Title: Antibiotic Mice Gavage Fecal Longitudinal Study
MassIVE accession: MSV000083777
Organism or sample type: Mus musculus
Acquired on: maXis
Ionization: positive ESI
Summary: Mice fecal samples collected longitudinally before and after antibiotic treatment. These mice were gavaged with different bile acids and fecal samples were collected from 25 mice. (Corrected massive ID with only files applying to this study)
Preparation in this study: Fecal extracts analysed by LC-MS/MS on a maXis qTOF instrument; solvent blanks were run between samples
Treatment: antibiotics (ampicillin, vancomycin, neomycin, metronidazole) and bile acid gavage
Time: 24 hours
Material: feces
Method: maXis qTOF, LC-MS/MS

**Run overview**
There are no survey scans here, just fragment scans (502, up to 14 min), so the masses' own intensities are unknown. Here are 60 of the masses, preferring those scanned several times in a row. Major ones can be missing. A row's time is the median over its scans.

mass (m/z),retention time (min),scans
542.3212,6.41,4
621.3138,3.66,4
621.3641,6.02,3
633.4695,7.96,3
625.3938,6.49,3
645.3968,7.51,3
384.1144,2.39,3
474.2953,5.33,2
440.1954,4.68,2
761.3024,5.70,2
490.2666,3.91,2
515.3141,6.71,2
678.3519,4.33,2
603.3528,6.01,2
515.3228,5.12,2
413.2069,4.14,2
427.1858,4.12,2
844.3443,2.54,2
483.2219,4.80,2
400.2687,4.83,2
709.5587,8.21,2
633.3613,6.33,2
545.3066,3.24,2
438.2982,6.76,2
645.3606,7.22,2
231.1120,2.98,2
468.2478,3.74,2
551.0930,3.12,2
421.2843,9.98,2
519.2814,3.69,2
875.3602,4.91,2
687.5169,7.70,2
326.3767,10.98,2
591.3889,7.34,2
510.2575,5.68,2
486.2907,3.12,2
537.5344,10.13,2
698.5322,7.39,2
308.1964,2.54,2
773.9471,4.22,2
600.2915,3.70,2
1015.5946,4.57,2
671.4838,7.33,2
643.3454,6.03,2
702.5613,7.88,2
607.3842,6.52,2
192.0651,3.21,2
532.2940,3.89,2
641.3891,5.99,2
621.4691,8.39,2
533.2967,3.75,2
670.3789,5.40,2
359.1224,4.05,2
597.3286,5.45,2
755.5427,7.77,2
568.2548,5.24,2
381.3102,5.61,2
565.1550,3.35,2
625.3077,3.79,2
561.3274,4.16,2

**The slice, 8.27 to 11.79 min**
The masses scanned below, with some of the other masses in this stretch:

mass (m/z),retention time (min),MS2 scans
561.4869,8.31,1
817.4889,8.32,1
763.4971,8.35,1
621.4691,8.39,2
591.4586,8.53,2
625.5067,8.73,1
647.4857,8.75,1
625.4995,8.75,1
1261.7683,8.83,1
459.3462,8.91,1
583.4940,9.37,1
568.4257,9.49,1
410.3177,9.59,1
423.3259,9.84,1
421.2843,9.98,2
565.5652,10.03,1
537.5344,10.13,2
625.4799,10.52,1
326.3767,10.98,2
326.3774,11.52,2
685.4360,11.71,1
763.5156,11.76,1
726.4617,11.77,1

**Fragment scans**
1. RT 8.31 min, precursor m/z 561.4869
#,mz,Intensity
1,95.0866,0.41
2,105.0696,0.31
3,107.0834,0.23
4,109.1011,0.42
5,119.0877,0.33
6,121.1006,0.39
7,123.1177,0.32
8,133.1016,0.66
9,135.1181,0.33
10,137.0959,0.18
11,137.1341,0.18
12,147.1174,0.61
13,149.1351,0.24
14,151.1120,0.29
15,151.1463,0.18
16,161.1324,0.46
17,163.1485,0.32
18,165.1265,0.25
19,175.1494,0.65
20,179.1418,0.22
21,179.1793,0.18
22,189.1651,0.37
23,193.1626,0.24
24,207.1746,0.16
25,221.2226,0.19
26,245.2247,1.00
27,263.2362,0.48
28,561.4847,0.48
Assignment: Composition C36H65O4+; not identified further.
Peak formulas, by exact mass:
  105.0696 C8H9+
  109.1011 C8H13+
  121.1006 C9H13+
  123.1177 C9H15+
  133.1016 C10H13+
  137.0959 C9H13O+
  147.1174 C11H15+
  151.1120 C10H15O+
  161.1324 C12H17+
  163.1485 C12H19+
  165.1265 C11H17O+
  179.1793 C13H23+
  207.1746 C14H23O+
  263.2362 C18H31O+
  561.4847 precursor

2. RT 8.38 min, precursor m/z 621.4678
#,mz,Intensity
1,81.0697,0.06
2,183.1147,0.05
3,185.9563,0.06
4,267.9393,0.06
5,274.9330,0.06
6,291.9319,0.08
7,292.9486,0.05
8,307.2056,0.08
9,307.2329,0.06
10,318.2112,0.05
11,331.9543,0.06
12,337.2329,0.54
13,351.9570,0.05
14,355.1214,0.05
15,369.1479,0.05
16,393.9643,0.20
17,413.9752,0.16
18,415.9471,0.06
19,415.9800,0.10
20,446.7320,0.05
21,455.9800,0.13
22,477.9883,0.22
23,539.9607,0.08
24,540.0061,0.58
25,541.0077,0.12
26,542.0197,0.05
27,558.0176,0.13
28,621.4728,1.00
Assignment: Ion formula probably C35H66NaO7+. A better scan would help confirm this.

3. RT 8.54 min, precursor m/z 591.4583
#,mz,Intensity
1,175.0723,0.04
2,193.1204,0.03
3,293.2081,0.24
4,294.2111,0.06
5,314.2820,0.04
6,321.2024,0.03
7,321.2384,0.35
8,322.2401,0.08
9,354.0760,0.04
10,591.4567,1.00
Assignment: Ion formula probably C34H64NaO6+. A better scan would help confirm this.
Peak formulas, by exact mass:
  175.0723 C9H12NaO2+
  193.1204 C10H18NaO2+
  293.2081 C16H30NaO3+
  321.2024 C17H30NaO4+
  321.2384 C18H34NaO3+
  591.4567 precursor

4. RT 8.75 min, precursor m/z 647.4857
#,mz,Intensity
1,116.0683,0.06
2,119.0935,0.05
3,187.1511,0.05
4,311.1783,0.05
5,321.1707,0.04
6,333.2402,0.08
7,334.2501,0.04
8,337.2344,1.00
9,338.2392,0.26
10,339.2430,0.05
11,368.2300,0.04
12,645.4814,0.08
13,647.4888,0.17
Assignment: Ion formula probably C37H68NaO7+. This ion alone may not settle the call.
Peak formulas, by exact mass:
  321.1707 C18H25O5+
  333.2402 C19H34NaO3+
  337.2344 C18H34NaO4+

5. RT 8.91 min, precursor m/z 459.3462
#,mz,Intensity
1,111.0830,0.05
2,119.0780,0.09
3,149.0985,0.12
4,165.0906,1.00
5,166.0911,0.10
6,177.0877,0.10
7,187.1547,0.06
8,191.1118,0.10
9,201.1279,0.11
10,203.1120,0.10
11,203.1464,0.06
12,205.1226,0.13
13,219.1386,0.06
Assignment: Composition C29H47O4+; not identified further. A better scan would help confirm this.
Peak formulas, by exact mass:
  165.0906 C10H13O2+
  201.1279 C14H17O+
  205.1226 C13H17O2+
  219.1386 C14H19O2+

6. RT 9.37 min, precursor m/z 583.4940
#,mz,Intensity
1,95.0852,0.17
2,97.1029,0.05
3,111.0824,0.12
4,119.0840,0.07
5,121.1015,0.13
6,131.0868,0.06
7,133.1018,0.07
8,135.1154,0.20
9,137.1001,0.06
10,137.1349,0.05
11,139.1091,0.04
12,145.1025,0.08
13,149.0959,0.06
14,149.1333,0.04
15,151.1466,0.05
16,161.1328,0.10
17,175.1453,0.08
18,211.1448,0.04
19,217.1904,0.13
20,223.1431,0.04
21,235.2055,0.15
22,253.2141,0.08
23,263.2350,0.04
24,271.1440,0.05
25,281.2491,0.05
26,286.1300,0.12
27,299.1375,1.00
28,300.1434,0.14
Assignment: Fragments with one fitting formula: 161.1328 C12H17+, 133.1018 C10H13+, 121.1015 C9H13+, 95.0852 C7H11+. No formula scored well. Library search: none.

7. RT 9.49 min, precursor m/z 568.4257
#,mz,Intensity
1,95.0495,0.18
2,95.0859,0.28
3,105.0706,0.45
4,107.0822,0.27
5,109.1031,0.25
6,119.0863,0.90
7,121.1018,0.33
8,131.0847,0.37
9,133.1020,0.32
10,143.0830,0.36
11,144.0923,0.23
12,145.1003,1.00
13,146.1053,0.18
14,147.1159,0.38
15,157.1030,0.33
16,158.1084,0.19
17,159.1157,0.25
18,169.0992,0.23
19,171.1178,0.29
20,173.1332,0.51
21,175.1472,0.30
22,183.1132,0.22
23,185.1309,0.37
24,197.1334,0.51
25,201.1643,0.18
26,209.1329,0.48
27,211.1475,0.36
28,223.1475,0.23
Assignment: Fragments with one fitting formula: 173.1332 C13H17+, 171.1178 C13H15+, 133.1020 C10H13+, 131.0847 C10H11+, 121.1018 C9H13+, 119.0863 C9H11+, 105.0706 C8H9+, 95.0859 C7H11+, 95.0495 C6H7O+. No formula scored well. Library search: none.

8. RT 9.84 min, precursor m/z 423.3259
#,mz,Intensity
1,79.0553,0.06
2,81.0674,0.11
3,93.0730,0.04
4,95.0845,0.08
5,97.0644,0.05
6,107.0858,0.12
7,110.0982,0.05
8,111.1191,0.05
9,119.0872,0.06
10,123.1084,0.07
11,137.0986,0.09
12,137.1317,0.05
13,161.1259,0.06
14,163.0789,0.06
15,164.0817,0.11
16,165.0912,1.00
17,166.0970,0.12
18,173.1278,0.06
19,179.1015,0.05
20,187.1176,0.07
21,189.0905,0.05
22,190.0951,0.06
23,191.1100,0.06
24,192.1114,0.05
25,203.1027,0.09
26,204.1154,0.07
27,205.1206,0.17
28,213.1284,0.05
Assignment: Ion formula probably C29H43O2+.
Peak formulas, by exact mass:
  95.0845 C7H11+
  97.0644 C6H9O+
  107.0858 C8H11+
  137.1317 C10H17+
  165.0912 C10H13O2+
  189.0905 C12H13O2+
  213.1284 C15H17O+

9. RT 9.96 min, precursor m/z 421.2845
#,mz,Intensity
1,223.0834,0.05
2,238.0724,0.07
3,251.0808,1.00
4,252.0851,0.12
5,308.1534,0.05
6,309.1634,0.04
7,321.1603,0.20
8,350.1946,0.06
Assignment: Likely formula C27H36N2O2 ([M+H]+, ion C27H37N2O2+). A better scan would help confirm this.
Peak formulas, by exact mass:
  251.0808 C15H11N2O2+
  321.1603 C20H21N2O2+
Candidates for C27H36N2O2 [M+H]+, with the chance of each:
  1-(2-ethylhexylamino)-4-(pentylamino)anthracene-9,10-dione, CCCCCNc1ccc(NCC(CC)CCCC)c2c1C(=O)c1ccccc1C2=O: 9%
  CCCCCCCCNc1ccc(NCCCCC)c2c1C(=O)c1ccccc1C2=O (in silico): 7%
  other: 84%

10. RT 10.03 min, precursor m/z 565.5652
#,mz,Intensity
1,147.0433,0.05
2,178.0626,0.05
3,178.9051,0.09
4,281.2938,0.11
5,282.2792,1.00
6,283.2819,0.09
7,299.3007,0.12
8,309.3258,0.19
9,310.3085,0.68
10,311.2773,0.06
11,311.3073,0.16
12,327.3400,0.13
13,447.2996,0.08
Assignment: Likely N-[2-(hexadecanoylamino)ethyl]octadecanamide, CCCCCCCCCCCCCCCCCC(=O)NCCNC(=O)CCCCCCCCCCCCCCC or a close isomer (C36H72N2O2, [M+H]+).
Peak formulas, by exact mass:
  281.2938 C18H37N2+
  282.2792 C18H36NO+
  309.3258 C20H41N2+
  310.3085 C20H40NO+
  311.3073 C19H39N2O+

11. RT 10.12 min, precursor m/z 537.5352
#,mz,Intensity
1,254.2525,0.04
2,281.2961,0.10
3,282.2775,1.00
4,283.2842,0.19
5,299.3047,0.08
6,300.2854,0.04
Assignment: Likely formula C34H68N2O2 ([M+H]+, ion C34H69N2O2+). A better scan would help confirm this.
Peak formulas, by exact mass:
  281.2961 C18H37N2+
  282.2775 C18H36NO+
  299.3047 C18H39N2O+
Candidates for C34H68N2O2 [M+H]+, with the chance of each:
  N-[2-(hexadecanoylamino)ethyl]hexadecanamide, CCCCCCCCCCCCCCCC(=O)NCCNC(=O)CCCCCCCCCCCCCCC: 45%
  other: 55%

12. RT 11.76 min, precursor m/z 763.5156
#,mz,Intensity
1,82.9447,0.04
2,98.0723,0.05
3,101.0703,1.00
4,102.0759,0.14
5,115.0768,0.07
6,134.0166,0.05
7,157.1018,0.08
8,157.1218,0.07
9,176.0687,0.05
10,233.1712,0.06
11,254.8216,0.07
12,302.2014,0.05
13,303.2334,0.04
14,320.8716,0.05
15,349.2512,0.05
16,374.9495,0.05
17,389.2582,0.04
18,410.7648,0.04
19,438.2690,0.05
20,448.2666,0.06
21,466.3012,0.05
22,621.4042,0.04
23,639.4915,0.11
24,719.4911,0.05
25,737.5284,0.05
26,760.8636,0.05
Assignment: Fragments with one fitting formula: 157.1018 C12H13+, 101.0703 C4H9N2O+. No formula scored well. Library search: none.

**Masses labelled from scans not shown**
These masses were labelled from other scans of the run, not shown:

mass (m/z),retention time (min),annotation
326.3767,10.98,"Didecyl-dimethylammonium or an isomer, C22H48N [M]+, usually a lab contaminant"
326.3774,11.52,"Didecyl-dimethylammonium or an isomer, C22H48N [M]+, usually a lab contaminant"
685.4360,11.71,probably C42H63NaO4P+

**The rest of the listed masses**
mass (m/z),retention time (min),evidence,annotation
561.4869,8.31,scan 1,C36H65O4+
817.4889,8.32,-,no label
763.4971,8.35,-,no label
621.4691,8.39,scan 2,tentatively C35H66NaO7+
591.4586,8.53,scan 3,tentatively C34H64NaO6+
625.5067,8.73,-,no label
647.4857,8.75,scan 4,tentatively C37H68NaO7+
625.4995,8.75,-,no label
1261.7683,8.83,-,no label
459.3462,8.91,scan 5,probably C29H47O4+
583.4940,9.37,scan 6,no label
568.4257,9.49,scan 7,no label
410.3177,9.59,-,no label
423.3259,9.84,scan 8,tentatively C29H43O2+
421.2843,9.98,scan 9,probably C27H36N2O2 [M+H]+
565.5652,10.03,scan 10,"likely N-[2-(hexadecanoylamino)ethyl]octadecanamide or an isomer, C36H72N2O2 [M+H]+, usually a lab contaminant"
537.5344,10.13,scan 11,probably C34H68N2O2 [M+H]+
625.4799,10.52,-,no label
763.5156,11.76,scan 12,no label
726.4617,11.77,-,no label